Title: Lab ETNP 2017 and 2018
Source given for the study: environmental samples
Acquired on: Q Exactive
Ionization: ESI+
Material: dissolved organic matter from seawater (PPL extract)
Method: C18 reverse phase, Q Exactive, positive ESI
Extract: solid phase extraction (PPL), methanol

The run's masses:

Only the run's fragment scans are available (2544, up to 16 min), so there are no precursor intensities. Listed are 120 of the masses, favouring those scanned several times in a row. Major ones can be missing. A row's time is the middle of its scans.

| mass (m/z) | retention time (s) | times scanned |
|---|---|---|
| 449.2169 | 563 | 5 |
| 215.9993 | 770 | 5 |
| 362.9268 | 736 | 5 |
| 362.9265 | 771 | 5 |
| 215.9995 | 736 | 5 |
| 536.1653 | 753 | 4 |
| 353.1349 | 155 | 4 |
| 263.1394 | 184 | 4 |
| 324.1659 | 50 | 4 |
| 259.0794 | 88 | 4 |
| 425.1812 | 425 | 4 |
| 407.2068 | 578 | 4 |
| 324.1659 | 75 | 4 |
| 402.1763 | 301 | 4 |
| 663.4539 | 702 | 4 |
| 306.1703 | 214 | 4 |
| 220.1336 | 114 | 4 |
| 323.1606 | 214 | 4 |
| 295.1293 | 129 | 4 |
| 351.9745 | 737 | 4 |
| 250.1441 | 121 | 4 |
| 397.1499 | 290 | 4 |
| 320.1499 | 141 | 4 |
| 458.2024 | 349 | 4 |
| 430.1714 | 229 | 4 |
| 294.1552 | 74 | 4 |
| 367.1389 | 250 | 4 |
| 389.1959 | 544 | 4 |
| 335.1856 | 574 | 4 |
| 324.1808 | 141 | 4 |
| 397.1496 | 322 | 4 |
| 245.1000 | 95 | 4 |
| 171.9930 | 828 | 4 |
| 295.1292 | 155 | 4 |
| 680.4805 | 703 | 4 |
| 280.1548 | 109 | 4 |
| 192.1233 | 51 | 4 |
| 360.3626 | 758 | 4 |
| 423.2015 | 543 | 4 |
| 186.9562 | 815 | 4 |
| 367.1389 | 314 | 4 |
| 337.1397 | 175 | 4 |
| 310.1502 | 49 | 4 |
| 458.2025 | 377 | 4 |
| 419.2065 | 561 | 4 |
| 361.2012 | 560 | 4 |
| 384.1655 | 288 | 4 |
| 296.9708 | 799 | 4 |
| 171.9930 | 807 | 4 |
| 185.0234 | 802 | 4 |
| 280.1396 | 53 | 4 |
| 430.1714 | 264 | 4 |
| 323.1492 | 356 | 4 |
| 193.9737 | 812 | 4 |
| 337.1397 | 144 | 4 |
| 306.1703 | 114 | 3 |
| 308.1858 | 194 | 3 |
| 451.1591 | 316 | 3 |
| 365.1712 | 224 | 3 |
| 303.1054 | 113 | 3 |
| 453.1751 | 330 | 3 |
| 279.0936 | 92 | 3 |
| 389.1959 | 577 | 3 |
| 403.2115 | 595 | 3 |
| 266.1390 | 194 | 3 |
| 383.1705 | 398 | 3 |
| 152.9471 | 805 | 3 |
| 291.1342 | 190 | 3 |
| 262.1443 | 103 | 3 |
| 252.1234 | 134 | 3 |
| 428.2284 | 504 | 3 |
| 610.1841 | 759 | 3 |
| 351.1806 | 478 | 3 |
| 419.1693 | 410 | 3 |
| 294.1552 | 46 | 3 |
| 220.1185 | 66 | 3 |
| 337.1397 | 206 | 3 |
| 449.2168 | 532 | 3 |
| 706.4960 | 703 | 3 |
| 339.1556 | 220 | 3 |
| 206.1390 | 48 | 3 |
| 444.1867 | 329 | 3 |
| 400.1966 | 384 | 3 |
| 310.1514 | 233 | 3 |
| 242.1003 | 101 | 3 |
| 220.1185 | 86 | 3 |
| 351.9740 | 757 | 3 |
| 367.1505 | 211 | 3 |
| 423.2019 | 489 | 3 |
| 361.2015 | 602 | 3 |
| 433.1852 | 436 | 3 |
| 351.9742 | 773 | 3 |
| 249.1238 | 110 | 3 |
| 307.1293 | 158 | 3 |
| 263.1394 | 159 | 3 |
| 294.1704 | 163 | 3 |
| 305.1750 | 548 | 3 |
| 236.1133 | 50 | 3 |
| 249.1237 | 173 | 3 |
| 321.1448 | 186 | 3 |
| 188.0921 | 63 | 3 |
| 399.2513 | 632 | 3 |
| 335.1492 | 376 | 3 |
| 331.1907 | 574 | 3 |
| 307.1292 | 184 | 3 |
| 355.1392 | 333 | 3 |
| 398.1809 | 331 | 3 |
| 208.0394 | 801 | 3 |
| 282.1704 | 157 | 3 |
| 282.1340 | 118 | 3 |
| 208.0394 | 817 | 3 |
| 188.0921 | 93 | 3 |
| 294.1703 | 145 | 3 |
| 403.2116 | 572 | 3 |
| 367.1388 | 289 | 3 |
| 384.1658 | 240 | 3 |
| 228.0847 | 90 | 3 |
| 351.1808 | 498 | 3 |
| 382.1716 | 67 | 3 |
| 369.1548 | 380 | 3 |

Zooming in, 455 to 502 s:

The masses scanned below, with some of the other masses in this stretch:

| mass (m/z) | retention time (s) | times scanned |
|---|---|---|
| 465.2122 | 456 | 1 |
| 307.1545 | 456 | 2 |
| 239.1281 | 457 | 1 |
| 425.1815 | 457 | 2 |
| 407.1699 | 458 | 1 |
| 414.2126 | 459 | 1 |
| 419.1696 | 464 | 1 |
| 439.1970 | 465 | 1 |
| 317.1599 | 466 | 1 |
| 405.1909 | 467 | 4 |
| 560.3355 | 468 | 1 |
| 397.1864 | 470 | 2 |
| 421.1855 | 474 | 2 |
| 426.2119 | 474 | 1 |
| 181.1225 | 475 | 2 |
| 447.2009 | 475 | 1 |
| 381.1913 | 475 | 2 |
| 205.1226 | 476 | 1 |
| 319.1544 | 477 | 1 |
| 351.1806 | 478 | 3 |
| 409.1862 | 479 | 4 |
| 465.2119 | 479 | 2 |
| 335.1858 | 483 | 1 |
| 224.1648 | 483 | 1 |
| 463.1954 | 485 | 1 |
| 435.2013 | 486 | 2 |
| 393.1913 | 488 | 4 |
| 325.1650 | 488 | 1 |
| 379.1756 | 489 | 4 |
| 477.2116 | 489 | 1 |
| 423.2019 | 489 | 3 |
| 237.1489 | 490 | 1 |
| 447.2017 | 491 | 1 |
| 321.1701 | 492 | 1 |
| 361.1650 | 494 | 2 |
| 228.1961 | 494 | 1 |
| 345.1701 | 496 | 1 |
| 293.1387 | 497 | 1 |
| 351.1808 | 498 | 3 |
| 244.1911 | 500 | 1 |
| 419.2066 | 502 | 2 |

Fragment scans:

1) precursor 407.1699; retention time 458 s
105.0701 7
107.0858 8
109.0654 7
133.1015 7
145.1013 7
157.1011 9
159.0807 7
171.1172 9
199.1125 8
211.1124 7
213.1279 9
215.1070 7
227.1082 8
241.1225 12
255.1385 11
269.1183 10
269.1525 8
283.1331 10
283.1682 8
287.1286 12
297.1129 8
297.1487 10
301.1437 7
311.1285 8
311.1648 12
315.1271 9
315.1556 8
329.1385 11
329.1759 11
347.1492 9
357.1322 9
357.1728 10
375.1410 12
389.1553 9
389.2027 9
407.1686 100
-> Ion C21H27O8+, likely [M+H]+ of C21H26O8; structure open. Estimated probability 0.85.
Fragment ions: m/z 105.0701 C8H9+; m/z 107.0858 C8H11+; m/z 109.0654 C7H9O+; m/z 133.1015 C10H13+; m/z 145.1013 C11H13+; m/z 157.1011 C12H13+; m/z 159.0807 C11H11O+; m/z 171.1172 C13H15+; m/z 199.1125 C14H15O+; m/z 211.1124 C15H15O+; m/z 213.1279 C15H17O+; m/z 215.1070 C14H15O2+; m/z 241.1225 C16H17O2+; m/z 255.1385 C17H19O2+; m/z 269.1183 C17H17O3+; m/z 283.1331 C18H19O3+; m/z 287.1286 C17H19O4+; m/z 297.1129 C18H17O4+; m/z 297.1487 C19H21O3+; m/z 301.1437 C18H21O4+; m/z 311.1285 C19H19O4+; m/z 311.1648 C20H23O3+ loss of CH4O5; m/z 329.1385 C19H21O5+ loss of C2H6O3; m/z 329.1759 C20H25O4+ loss of CH2O4; m/z 347.1492 C19H23O6+ loss of C2H4O2; m/z 407.1686 precursor

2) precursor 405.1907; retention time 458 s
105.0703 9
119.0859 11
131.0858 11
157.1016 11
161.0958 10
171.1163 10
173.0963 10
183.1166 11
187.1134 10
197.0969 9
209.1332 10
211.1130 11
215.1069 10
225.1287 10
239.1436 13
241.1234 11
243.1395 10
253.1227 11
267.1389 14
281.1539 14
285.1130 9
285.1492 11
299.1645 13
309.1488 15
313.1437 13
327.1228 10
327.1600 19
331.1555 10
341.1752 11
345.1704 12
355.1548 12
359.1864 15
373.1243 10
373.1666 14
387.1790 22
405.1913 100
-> Ion C22H29O7+, likely [M+H]+ of C22H28O7; structure open. Estimated probability 0.83. Class: Prenol lipids.
Fragment ions: m/z 105.0703 C8H9+; m/z 119.0859 C9H11+; m/z 131.0858 C10H11+; m/z 157.1016 C12H13+; m/z 161.0958 C11H13O+; m/z 171.1163 C13H15+; m/z 173.0963 C12H13O+; m/z 183.1166 C14H15+; m/z 197.0969 C14H13O+; m/z 209.1332 C16H17+; m/z 211.1130 C15H15O+; m/z 215.1069 C14H15O2+; m/z 225.1287 C16H17O+; m/z 239.1436 C17H19O+; m/z 241.1234 C16H17O2+; m/z 253.1227 C17H17O2+; m/z 267.1389 C18H19O2+; m/z 281.1539 C19H21O2+; m/z 285.1130 C17H17O4+; m/z 285.1492 C18H21O3+; m/z 299.1645 C19H23O3+; m/z 309.1488 C20H21O3+; m/z 313.1437 C19H21O4+ loss of C3H8O3; m/z 327.1228 C19H19O5+; m/z 327.1600 C20H23O4+ loss of C2H6O3; m/z 331.1555 C19H23O5+ loss of C3H6O2; m/z 341.1752 C21H25O4+ loss of CH2O2 + H2O; m/z 345.1704 C20H25O5+ loss of C2H4O2; m/z 355.1548 C21H23O5+; m/z 359.1864 C21H27O5+ loss of CH2O2; m/z 373.1666 C21H25O6+ loss of CH4O; m/z 405.1913 precursor

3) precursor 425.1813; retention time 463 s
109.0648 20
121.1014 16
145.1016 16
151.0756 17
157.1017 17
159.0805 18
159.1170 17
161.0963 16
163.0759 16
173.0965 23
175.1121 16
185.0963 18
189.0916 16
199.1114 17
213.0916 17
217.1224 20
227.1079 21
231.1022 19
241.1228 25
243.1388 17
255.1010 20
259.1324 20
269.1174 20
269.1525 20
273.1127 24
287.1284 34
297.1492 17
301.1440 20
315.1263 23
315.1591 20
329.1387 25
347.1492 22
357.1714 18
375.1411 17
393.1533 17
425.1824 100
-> Tentative composition C21H29O9+. Estimated probability 0.78.
Fragment ions: m/z 109.0648 C7H9O+; m/z 121.1014 C9H13+; m/z 145.1016 C11H13+; m/z 151.0756 C9H11O2+; m/z 157.1017 C12H13+; m/z 159.0805 C11H11O+; m/z 159.1170 C12H15+; m/z 161.0963 C11H13O+; m/z 163.0759 C10H11O2+; m/z 173.0965 C12H13O+; m/z 175.1121 C12H15O+; m/z 185.0963 C13H13O+; m/z 189.0916 C12H13O2+; m/z 199.1114 C14H15O+; m/z 213.0916 C14H13O2+; m/z 217.1224 C14H17O2+; m/z 227.1079 C15H15O2+; m/z 231.1022 C14H15O3+; m/z 241.1228 C16H17O2+; m/z 243.1388 C16H19O2+; m/z 259.1324 C16H19O3+; m/z 273.1127 C16H17O4+; m/z 287.1284 C17H19O4+; m/z 297.1492 C19H21O3+; m/z 301.1440 C18H21O4+; m/z 315.1591 C19H23O4+; m/z 329.1387 C19H21O5+; m/z 347.1492 C19H23O6+ loss of C2H6O3; m/z 425.1824 precursor

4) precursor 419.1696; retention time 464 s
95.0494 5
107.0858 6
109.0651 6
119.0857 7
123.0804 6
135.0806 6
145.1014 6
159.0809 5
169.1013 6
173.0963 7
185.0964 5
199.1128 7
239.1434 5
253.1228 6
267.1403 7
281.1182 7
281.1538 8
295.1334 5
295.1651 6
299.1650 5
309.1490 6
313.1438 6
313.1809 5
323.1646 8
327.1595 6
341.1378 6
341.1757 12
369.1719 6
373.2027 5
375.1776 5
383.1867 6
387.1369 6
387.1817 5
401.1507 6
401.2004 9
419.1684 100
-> Tentative composition C22H27O8+. Possibly formed in the source. Estimated probability 0.74.
Fragment ions: m/z 95.0494 C6H7O+; m/z 107.0858 C8H11+; m/z 109.0651 C7H9O+; m/z 119.0857 C9H11+; m/z 123.0804 C8H11O+; m/z 135.0806 C9H11O+; m/z 145.1014 C11H13+; m/z 159.0809 C11H11O+; m/z 169.1013 C13H13+; m/z 173.0963 C12H13O+; m/z 185.0964 C13H13O+; m/z 199.1128 C14H15O+; m/z 239.1434 C17H19O+; m/z 253.1228 C17H17O2+; m/z 281.1182 C18H17O3+; m/z 281.1538 C19H21O2+; m/z 295.1334 C19H19O3+; m/z 299.1650 C19H23O3+; m/z 309.1490 C20H21O3+; m/z 313.1438 C19H21O4+; m/z 313.1809 C20H25O3+; m/z 323.1646 C21H23O3+ loss of CH4O5; m/z 327.1595 C20H23O4+ loss of C2H4O4; m/z 341.1378 C20H21O5+ loss of C2H6O3; m/z 341.1757 C21H25O4+ loss of CH2O4; m/z 419.1684 precursor

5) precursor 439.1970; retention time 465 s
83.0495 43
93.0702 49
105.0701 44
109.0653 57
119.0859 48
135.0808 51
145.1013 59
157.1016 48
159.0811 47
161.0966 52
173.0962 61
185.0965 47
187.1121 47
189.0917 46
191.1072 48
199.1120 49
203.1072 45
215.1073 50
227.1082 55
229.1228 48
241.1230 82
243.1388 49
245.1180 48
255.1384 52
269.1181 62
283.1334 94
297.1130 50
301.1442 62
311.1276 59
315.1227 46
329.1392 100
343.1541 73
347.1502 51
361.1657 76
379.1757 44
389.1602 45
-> Tentative composition C22H31O9+. Estimated probability 0.90.
Fragment ions: m/z 83.0495 C5H7O+; m/z 93.0702 C7H9+; m/z 105.0701 C8H9+; m/z 109.0653 C7H9O+; m/z 119.0859 C9H11+; m/z 135.0808 C9H11O+; m/z 145.1013 C11H13+; m/z 157.1016 C12H13+; m/z 159.0811 C11H11O+; m/z 161.0966 C11H13O+; m/z 173.0962 C12H13O+; m/z 185.0965 C13H13O+; m/z 187.1121 C13H15O+; m/z 189.0917 C12H13O2+; m/z 191.1072 C12H15O2+; m/z 199.1120 C14H15O+; m/z 203.1072 C13H15O2+; m/z 215.1073 C14H15O2+; m/z 229.1228 C15H17O2+; m/z 241.1230 C16H17O2+; m/z 243.1388 C16H19O2+; m/z 245.1180 C15H17O3+; m/z 255.1384 C17H19O2+; m/z 301.1442 C18H21O4+; m/z 311.1276 C19H19O4+; m/z 329.1392 C19H21O5+; m/z 343.1541 C20H23O5+; m/z 347.1502 C19H23O6+ loss of C3H8O3; m/z 361.1657 C20H25O6+ loss of C2H6O3; m/z 379.1757 C20H27O7+ loss of C2H4O2; m/z 389.1602 C21H25O7+

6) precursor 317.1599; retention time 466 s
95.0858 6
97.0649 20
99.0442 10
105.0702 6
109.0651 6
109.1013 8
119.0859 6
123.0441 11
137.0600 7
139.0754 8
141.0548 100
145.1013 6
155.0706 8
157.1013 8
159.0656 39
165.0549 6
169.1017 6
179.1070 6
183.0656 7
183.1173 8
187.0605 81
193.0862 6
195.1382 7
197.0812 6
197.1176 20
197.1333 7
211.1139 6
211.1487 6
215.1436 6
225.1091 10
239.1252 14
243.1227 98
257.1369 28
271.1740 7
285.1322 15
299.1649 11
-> Ion C15H25O7+, likely [M+H]+ of C15H24O7; structure open. Estimated probability 0.88.
Fragment ions: m/z 95.0858 C7H11+; m/z 97.0649 C6H9O+; m/z 99.0442 C5H7O2+; m/z 105.0702 C8H9+; m/z 109.0651 C7H9O+; m/z 109.1013 C8H13+; m/z 119.0859 C9H11+; m/z 123.0441 C7H7O2+; m/z 137.0600 C8H9O2+; m/z 139.0754 C8H11O2+; m/z 141.0548 C7H9O3+; m/z 145.1013 C11H13+; m/z 155.0706 C8H11O3+; m/z 157.1013 C12H13+; m/z 159.0656 C7H11O4+; m/z 165.0549 C9H9O3+; m/z 169.1017 C13H13+; m/z 179.1070 C11H15O2+; m/z 183.0656 C9H11O4+; m/z 183.1173 C14H15+; m/z 187.0605 C8H11O5+; m/z 195.1382 C12H19O2+; m/z 197.0812 C10H13O4+; m/z 197.1176 C11H17O3+; m/z 243.1227 C12H19O5+ loss of C3H6O2

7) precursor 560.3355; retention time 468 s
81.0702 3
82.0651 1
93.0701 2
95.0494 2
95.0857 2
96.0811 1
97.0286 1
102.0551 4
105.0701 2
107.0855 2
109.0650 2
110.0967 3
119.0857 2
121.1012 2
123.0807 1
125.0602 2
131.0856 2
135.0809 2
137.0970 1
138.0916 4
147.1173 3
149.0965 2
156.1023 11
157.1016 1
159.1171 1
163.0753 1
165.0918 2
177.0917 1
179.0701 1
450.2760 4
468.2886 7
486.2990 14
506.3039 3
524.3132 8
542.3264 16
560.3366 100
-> Precursor loses H2O to 542.3264, 2 H2O to 524.3132, 3 H2O to 506.3039. Candidate ion formulas, none certain: C28H51NO8P+ 0.86; C33H47NNaO5+ 0.08. The first would be C28H50NO8P as [M+H]+. If C28H51NO8P+: fragment formulas: 542.3264 C28H49NO7P+, 524.3132 C28H47NO6P+, 506.3039 C28H45NO5P+, 486.2990 C25H45NO6P+, 468.2886 C25H43NO5P+, 450.2760 C25H41NO4P+, 179.0701 C10H11O3+, 177.0917 C11H13O2+, 165.0918 C10H13O2+, 163.0753 C10H11O2+, 159.1171 C12H15+, 157.1016 C12H13+, 156.1023 C8H14NO2+, 149.0965 C10H13O+, 147.1173 C11H15+, 138.0916 C8H12NO+, 137.0970 C9H13O+, 135.0809 C9H11O+, 131.0856 C10H11+, 125.0602 C7H9O2+, 123.0807 C8H11O+, 121.1012 C9H13+, 119.0857 C9H11+, 110.0967 C7H12N+, 109.0650 C7H9O+, 107.0855 C8H11+, 105.0701 C8H9+, 102.0551 C4H8NO2+, 97.0286 C5H5O2+, 96.0811 C6H10N+, 95.0857 C7H11+, 95.0494 C6H7O+, 93.0701 C7H9+, 82.0651 C5H8N+, 81.0702 C6H9+.

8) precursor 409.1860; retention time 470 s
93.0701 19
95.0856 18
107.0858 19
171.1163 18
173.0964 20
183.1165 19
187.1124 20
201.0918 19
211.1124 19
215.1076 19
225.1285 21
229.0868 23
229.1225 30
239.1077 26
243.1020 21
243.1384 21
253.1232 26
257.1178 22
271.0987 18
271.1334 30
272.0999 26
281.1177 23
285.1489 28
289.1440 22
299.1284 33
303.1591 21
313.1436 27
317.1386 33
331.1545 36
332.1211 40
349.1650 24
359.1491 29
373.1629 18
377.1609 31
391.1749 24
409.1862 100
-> Ion C21H29O8+, likely [M+H]+ of C21H28O8; structure open. Estimated probability 0.94.
Fragment ions: m/z 93.0701 C7H9+; m/z 95.0856 C7H11+; m/z 107.0858 C8H11+; m/z 171.1163 C13H15+; m/z 173.0964 C12H13O+; m/z 183.1165 C14H15+; m/z 187.1124 C13H15O+; m/z 201.0918 C13H13O2+; m/z 211.1124 C15H15O+; m/z 215.1076 C14H15O2+; m/z 225.1285 C16H17O+; m/z 229.0868 C14H13O3+; m/z 229.1225 C15H17O2+; m/z 243.1020 C15H15O3+; m/z 243.1384 C16H19O2+; m/z 257.1178 C16H17O3+; m/z 271.1334 C17H19O3+; m/z 281.1177 C18H17O3+; m/z 285.1489 C18H21O3+; m/z 289.1440 C17H21O4+; m/z 299.1284 C18H19O4+; m/z 303.1591 C18H23O4+; m/z 313.1436 C19H21O4+; m/z 317.1386 C18H21O5+ loss of C3H8O3; m/z 331.1545 C19H23O5+ loss of C2H6O3; m/z 349.1650 C19H25O6+ loss of C2H4O2; m/z 359.1491 C20H23O6+; m/z 377.1609 C20H25O7+ loss of CH4O; m/z 391.1749 C21H27O7+ loss of H2O; m/z 409.1862 precursor

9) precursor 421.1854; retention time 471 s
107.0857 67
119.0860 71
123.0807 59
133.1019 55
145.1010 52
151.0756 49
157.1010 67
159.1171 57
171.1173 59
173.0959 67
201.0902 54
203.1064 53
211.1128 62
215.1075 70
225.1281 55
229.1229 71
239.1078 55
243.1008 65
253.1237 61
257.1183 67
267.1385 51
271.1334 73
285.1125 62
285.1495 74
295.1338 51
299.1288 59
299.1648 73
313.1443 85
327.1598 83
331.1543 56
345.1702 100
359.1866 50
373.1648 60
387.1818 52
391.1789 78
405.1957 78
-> Tentative composition C22H29O8+. Another ion of the same compound would help confirm this. Estimated probability 0.70.
Fragment ions: m/z 107.0857 C8H11+; m/z 119.0860 C9H11+; m/z 123.0807 C8H11O+; m/z 133.1019 C10H13+; m/z 145.1010 C11H13+; m/z 151.0756 C9H11O2+; m/z 157.1010 C12H13+; m/z 159.1171 C12H15+; m/z 171.1173 C13H15+; m/z 173.0959 C12H13O+; m/z 203.1064 C13H15O2+; m/z 211.1128 C15H15O+; m/z 215.1075 C14H15O2+; m/z 225.1281 C16H17O+; m/z 229.1229 C15H17O2+; m/z 239.1078 C16H15O2+; m/z 253.1237 C17H17O2+; m/z 257.1183 C16H17O3+; m/z 267.1385 C18H19O2+; m/z 271.1334 C17H19O3+; m/z 285.1125 C17H17O4+; m/z 285.1495 C18H21O3+; m/z 295.1338 C19H19O3+; m/z 299.1288 C18H19O4+; m/z 299.1648 C19H23O3+; m/z 313.1443 C19H21O4+; m/z 327.1598 C20H23O4+ loss of C2H6O4; m/z 331.1543 C19H23O5+ loss of C3H6O3; m/z 345.1702 C20H25O5+ loss of C2H4O3; m/z 359.1866 C21H27O5+ loss of CH2O3; m/z 373.1648 C21H25O6+ loss of CH4O2

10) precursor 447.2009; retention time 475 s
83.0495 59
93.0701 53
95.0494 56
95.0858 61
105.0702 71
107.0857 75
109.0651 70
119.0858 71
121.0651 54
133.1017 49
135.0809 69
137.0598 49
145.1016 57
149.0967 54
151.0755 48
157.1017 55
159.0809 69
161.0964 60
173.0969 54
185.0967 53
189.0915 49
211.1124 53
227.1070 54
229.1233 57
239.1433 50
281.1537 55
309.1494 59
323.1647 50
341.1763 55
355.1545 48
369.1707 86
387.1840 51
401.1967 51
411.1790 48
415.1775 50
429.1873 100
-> Composition C24H31O8+; not identified further. A better scan would help confirm this. Estimated probability 0.97.
Fragment ions: m/z 83.0495 C5H7O+; m/z 93.0701 C7H9+; m/z 95.0494 C6H7O+; m/z 95.0858 C7H11+; m/z 105.0702 C8H9+; m/z 107.0857 C8H11+; m/z 109.0651 C7H9O+; m/z 119.0858 C9H11+; m/z 121.0651 C8H9O+; m/z 133.1017 C10H13+; m/z 135.0809 C9H11O+; m/z 137.0598 C8H9O2+; m/z 145.1016 C11H13+; m/z 149.0967 C10H13O+; m/z 151.0755 C9H11O2+; m/z 157.1017 C12H13+; m/z 159.0809 C11H11O+; m/z 161.0964 C11H13O+; m/z 173.0969 C12H13O+; m/z 185.0967 C13H13O+; m/z 189.0915 C12H13O2+; m/z 211.1124 C15H15O+; m/z 227.1070 C15H15O2+; m/z 229.1233 C15H17O2+; m/z 239.1433 C17H19O+; m/z 281.1537 C19H21O2+; m/z 309.1494 C20H21O3+; m/z 323.1647 C21H23O3+; m/z 341.1763 C21H25O4+; m/z 355.1545 C21H23O5+ loss of C3H8O3; m/z 369.1707 C22H25O5+ loss of C2H6O3; m/z 401.1967 C23H29O6+ loss of CH2O2; m/z 415.1775 C23H27O7+ loss of CH4O

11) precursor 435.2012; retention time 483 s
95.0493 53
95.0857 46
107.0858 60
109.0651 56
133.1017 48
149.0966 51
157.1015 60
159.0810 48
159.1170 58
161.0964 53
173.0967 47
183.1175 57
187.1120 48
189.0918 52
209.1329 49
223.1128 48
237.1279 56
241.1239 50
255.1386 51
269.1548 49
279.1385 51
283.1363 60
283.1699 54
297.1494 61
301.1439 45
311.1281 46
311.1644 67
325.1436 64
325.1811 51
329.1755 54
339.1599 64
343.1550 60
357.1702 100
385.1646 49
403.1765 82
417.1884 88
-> Ion C23H31O8+, likely [M+H]+ of C23H30O8; structure open. Estimated probability 0.83.
Fragment ions: m/z 95.0493 C6H7O+; m/z 95.0857 C7H11+; m/z 107.0858 C8H11+; m/z 109.0651 C7H9O+; m/z 133.1017 C10H13+; m/z 149.0966 C10H13O+; m/z 157.1015 C12H13+; m/z 159.0810 C11H11O+; m/z 159.1170 C12H15+; m/z 161.0964 C11H13O+; m/z 173.0967 C12H13O+; m/z 183.1175 C14H15+; m/z 187.1120 C13H15O+; m/z 189.0918 C12H13O2+; m/z 209.1329 C16H17+; m/z 223.1128 C16H15O+; m/z 237.1279 C17H17O+; m/z 255.1386 C17H19O2+; m/z 269.1548 C18H21O2+; m/z 283.1699 C19H23O2+; m/z 297.1494 C19H21O3+; m/z 301.1439 C18H21O4+; m/z 311.1644 C20H23O3+; m/z 325.1436 C20H21O4+; m/z 325.1811 C21H25O3+; m/z 329.1755 C20H25O4+; m/z 339.1599 C21H23O4+; m/z 343.1550 C20H23O5+ loss of C3H8O3; m/z 357.1702 C21H25O5+ loss of C2H6O3; m/z 385.1646 C22H25O6+; m/z 403.1765 C22H27O7+ loss of CH4O

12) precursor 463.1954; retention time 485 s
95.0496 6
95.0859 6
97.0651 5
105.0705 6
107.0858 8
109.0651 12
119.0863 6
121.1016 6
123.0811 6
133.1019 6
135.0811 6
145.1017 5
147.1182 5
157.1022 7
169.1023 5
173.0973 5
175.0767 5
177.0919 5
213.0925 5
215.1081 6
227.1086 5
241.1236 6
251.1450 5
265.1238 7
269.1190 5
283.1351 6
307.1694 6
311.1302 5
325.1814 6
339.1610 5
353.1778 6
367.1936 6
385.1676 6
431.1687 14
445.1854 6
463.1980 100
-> Tentative composition C24H31O9+. A better scan would help confirm this. Estimated probability 0.84.
Fragment ions: m/z 95.0496 C6H7O+; m/z 95.0859 C7H11+; m/z 97.0651 C6H9O+; m/z 105.0705 C8H9+; m/z 107.0858 C8H11+; m/z 109.0651 C7H9O+; m/z 119.0863 C9H11+; m/z 121.1016 C9H13+; m/z 123.0811 C8H11O+; m/z 133.1019 C10H13+; m/z 135.0811 C9H11O+; m/z 145.1017 C11H13+; m/z 157.1022 C12H13+; m/z 169.1023 C13H13+; m/z 173.0973 C12H13O+; m/z 177.0919 C11H13O2+; m/z 241.1236 C16H17O2+; m/z 265.1238 C18H17O2+; m/z 307.1694 C21H23O2+; m/z 325.1814 C21H25O3+; m/z 339.1610 C21H23O4+; m/z 445.1854 C24H29O8+ loss of H2O; m/z 463.1980 precursor

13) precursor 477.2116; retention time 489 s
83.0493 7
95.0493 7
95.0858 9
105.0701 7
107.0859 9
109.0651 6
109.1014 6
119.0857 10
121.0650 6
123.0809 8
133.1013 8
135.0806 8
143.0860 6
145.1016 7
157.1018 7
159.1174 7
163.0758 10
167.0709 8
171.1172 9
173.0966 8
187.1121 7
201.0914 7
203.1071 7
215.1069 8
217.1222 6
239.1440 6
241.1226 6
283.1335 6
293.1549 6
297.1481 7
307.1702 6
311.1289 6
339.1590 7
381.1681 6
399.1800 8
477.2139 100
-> Tentative composition C25H33O9+. Estimated probability 0.80.
Fragment ions: m/z 83.0493 C5H7O+; m/z 95.0493 C6H7O+; m/z 95.0858 C7H11+; m/z 105.0701 C8H9+; m/z 107.0859 C8H11+; m/z 109.0651 C7H9O+; m/z 109.1014 C8H13+; m/z 119.0857 C9H11+; m/z 121.0650 C8H9O+; m/z 123.0809 C8H11O+; m/z 133.1013 C10H13+; m/z 135.0806 C9H11O+; m/z 143.0860 C11H11+; m/z 145.1016 C11H13+; m/z 157.1018 C12H13+; m/z 159.1174 C12H15+; m/z 163.0758 C10H11O2+; m/z 167.0709 C9H11O3+; m/z 171.1172 C13H15+; m/z 173.0966 C12H13O+; m/z 187.1121 C13H15O+; m/z 201.0914 C13H13O2+; m/z 203.1071 C13H15O2+; m/z 215.1069 C14H15O2+; m/z 217.1222 C14H17O2+; m/z 239.1440 C17H19O+; m/z 241.1226 C16H17O2+; m/z 283.1335 C18H19O3+; m/z 293.1549 C20H21O2+; m/z 297.1481 C19H21O3+; m/z 307.1702 C21H23O2+; m/z 311.1289 C19H19O4+; m/z 339.1590 C21H23O4+; m/z 399.1800 C23H27O6+ loss of C2H6O3; m/z 477.2139 precursor

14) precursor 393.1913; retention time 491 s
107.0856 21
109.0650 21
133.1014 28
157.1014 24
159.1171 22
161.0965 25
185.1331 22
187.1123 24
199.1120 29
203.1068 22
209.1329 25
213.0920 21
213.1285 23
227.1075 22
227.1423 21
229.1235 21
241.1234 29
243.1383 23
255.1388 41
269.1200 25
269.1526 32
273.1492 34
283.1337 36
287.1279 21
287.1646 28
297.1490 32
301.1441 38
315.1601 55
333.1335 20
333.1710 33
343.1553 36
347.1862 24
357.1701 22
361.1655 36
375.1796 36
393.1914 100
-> Ion C21H29O7+, likely [M+H]+ of C21H28O7; structure open. Estimated probability 0.84.
Fragment ions: m/z 107.0856 C8H11+; m/z 109.0650 C7H9O+; m/z 133.1014 C10H13+; m/z 157.1014 C12H13+; m/z 159.1171 C12H15+; m/z 161.0965 C11H13O+; m/z 185.1331 C14H17+; m/z 187.1123 C13H15O+; m/z 199.1120 C14H15O+; m/z 203.1068 C13H15O2+; m/z 209.1329 C16H17+; m/z 213.0920 C14H13O2+; m/z 213.1285 C15H17O+; m/z 227.1075 C15H15O2+; m/z 229.1235 C15H17O2+; m/z 241.1234 C16H17O2+; m/z 243.1383 C16H19O2+; m/z 255.1388 C17H19O2+; m/z 273.1492 C17H21O3+; m/z 283.1337 C18H19O3+; m/z 287.1279 C17H19O4+; m/z 287.1646 C18H23O3+; m/z 297.1490 C19H21O3+; m/z 301.1441 C18H21O4+ loss of C3H8O3; m/z 315.1601 C19H23O4+ loss of C2H6O3; m/z 333.1335 C18H21O6+ loss of C3H8O; m/z 333.1710 C19H25O5+ loss of C2H4O2; m/z 343.1553 C20H23O5+; m/z 347.1862 C20H27O5+ loss of CH2O2; m/z 357.1701 C21H25O5+ loss of 2 H2O; m/z 361.1655 C20H25O6+ loss of CH4O; m/z 375.1796 C21H27O6+ loss of H2O; m/z 393.1914 precursor

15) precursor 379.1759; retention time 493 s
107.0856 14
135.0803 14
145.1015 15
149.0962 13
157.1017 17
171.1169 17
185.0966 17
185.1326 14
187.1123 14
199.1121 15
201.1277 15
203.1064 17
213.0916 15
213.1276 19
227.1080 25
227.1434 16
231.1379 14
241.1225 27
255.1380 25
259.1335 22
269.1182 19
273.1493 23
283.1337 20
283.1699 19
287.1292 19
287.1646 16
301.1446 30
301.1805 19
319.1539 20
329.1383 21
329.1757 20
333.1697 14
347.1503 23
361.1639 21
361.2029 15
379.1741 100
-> Ion C20H27O7+, likely [M+H]+ of C20H26O7; structure open. Estimated probability 0.86.
Fragment ions: m/z 107.0856 C8H11+; m/z 135.0803 C9H11O+; m/z 145.1015 C11H13+; m/z 149.0962 C10H13O+; m/z 157.1017 C12H13+; m/z 171.1169 C13H15+; m/z 185.0966 C13H13O+; m/z 185.1326 C14H17+; m/z 187.1123 C13H15O+; m/z 199.1121 C14H15O+; m/z 201.1277 C14H17O+; m/z 203.1064 C13H15O2+; m/z 213.0916 C14H13O2+; m/z 213.1276 C15H17O+; m/z 227.1080 C15H15O2+; m/z 227.1434 C16H19O+; m/z 231.1379 C15H19O2+; m/z 241.1225 C16H17O2+; m/z 255.1380 C17H19O2+; m/z 259.1335 C16H19O3+; m/z 269.1182 C17H17O3+; m/z 273.1493 C17H21O3+; m/z 283.1337 C18H19O3+; m/z 283.1699 C19H23O2+ loss of CH4O5; m/z 287.1292 C17H19O4+ loss of C3H8O3; m/z 287.1646 C18H23O3+ loss of C2H4O4; m/z 301.1446 C18H21O4+ loss of C2H6O3; m/z 301.1805 C19H25O3+ loss of CH2O4; m/z 319.1539 C18H23O5+ loss of C2H4O2; m/z 329.1383 C19H21O5+; m/z 333.1697 C19H25O5+ loss of CH2O2; m/z 347.1503 C19H23O6+ loss of CH4O; m/z 361.1639 C20H25O6+ loss of H2O; m/z 379.1741 precursor

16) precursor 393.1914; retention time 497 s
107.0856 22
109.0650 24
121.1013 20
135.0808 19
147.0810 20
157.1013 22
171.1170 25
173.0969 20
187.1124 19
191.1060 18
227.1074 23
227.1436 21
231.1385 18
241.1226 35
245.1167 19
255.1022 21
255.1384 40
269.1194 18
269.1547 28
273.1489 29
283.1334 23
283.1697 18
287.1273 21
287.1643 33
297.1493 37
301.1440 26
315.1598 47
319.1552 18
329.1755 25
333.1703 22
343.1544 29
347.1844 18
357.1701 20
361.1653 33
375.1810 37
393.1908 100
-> Composition C21H29O7+; not identified further. Estimated probability 1.00.
Fragment ions: m/z 107.0856 C8H11+; m/z 109.0650 C7H9O+; m/z 121.1013 C9H13+; m/z 135.0808 C9H11O+; m/z 147.0810 C10H11O+; m/z 157.1013 C12H13+; m/z 171.1170 C13H15+; m/z 173.0969 C12H13O+; m/z 187.1124 C13H15O+; m/z 191.1060 C12H15O2+; m/z 227.1074 C15H15O2+; m/z 227.1436 C16H19O+; m/z 231.1385 C15H19O2+; m/z 241.1226 C16H17O2+; m/z 245.1167 C15H17O3+; m/z 255.1384 C17H19O2+; m/z 269.1547 C18H21O2+; m/z 273.1489 C17H21O3+; m/z 283.1334 C18H19O3+; m/z 283.1697 C19H23O2+; m/z 287.1273 C17H19O4+; m/z 287.1643 C18H23O3+; m/z 297.1493 C19H21O3+; m/z 301.1440 C18H21O4+ loss of C3H8O3; m/z 315.1598 C19H23O4+ loss of C2H6O3; m/z 319.1552 C18H23O5+ loss of C3H6O2; m/z 329.1755 C20H25O4+ loss of CH2O2 + H2O; m/z 333.1703 C19H25O5+ loss of C2H4O2; m/z 343.1544 C20H23O5+; m/z 357.1701 C21H25O5+ loss of 2 H2O; m/z 361.1653 C20H25O6+ loss of CH4O; m/z 375.1810 C21H27O6+ loss of H2O; m/z 393.1908 precursor

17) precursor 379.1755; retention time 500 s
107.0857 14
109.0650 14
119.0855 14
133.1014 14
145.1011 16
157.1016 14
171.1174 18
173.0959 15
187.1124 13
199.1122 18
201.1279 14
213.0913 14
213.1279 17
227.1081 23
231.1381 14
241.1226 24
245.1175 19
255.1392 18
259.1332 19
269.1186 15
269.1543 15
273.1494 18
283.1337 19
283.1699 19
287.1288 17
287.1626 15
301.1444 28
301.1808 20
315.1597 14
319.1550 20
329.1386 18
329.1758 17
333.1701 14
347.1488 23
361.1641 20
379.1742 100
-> Composition C20H27O7+; not identified further. Estimated probability 1.00.
Fragment ions: m/z 107.0857 C8H11+; m/z 109.0650 C7H9O+; m/z 119.0855 C9H11+; m/z 133.1014 C10H13+; m/z 145.1011 C11H13+; m/z 157.1016 C12H13+; m/z 171.1174 C13H15+; m/z 173.0959 C12H13O+; m/z 187.1124 C13H15O+; m/z 199.1122 C14H15O+; m/z 201.1279 C14H17O+; m/z 213.0913 C14H13O2+; m/z 213.1279 C15H17O+; m/z 231.1381 C15H19O2+; m/z 241.1226 C16H17O2+; m/z 245.1175 C15H17O3+; m/z 255.1392 C17H19O2+; m/z 259.1332 C16H19O3+; m/z 269.1186 C17H17O3+; m/z 269.1543 C18H21O2+; m/z 273.1494 C17H21O3+; m/z 283.1337 C18H19O3+; m/z 283.1699 C19H23O2+ loss of CH4O5; m/z 287.1288 C17H19O4+ loss of C3H8O3; m/z 301.1444 C18H21O4+ loss of C2H6O3; m/z 301.1808 C19H25O3+ loss of CH2O4; m/z 315.1597 C19H23O4+ loss of CH2O2 + H2O; m/z 319.1550 C18H23O5+ loss of C2H4O2; m/z 329.1386 C19H21O5+; m/z 333.1701 C19H25O5+ loss of CH2O2; m/z 347.1488 C19H23O6+ loss of CH4O; m/z 361.1641 C20H25O6+ loss of H2O; m/z 379.1742 precursor

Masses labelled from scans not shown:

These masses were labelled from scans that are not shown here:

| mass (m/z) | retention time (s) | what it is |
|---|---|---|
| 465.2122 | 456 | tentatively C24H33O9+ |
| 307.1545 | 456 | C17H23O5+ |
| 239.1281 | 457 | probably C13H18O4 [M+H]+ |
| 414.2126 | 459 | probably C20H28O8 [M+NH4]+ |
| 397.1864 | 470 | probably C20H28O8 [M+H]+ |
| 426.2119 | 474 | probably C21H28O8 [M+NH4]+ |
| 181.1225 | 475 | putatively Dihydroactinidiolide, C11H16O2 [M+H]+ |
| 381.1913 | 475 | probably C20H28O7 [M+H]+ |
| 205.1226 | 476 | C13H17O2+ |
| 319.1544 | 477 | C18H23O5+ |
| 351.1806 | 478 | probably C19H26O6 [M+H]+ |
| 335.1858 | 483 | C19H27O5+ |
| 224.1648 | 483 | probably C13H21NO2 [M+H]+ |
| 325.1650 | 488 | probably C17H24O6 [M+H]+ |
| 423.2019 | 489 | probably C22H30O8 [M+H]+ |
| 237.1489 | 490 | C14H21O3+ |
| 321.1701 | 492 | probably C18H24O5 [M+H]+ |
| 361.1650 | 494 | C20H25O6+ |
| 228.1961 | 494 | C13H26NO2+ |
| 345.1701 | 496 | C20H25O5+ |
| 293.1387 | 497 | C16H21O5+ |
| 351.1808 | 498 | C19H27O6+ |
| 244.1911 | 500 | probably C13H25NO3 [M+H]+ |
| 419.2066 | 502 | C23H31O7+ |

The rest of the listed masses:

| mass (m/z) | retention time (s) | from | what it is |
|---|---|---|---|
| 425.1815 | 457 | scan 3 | tentatively C21H29O9+ |
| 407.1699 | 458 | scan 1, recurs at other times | probably C21H26O8 [M+H]+ (perhaps background, or a peak's tail) |
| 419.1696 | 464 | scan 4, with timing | tentatively C22H27O8+, though it may just be [M+Na]+ of the molecule that gives 414.2126 (C20H28O8) |
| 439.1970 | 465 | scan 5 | tentatively C22H31O9+ |
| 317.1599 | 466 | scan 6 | probably C15H24O7 [M+H]+ |
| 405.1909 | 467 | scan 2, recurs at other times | probably C22H28O7 [M+H]+ (perhaps background, or a peak's tail) |
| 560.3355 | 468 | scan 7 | unlabelled |
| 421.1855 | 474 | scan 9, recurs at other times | tentatively C22H29O8+ (perhaps background, or a peak's tail) |
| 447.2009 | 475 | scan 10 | probably C24H31O8+ |
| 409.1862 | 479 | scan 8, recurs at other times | probably C21H28O8 [M+H]+ (perhaps background, or a peak's tail) |
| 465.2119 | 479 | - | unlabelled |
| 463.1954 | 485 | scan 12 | tentatively C24H31O9+ |
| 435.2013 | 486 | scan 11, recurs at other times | probably C23H30O8 [M+H]+ (perhaps background, or a peak's tail) |
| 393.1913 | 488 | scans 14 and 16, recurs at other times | probably C21H28O7 [M+H]+ (perhaps background, or a peak's tail) |
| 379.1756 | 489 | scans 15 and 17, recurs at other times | probably C20H26O7 [M+H]+ (perhaps background, or a peak's tail) |
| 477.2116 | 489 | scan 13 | tentatively C25H33O9+ |
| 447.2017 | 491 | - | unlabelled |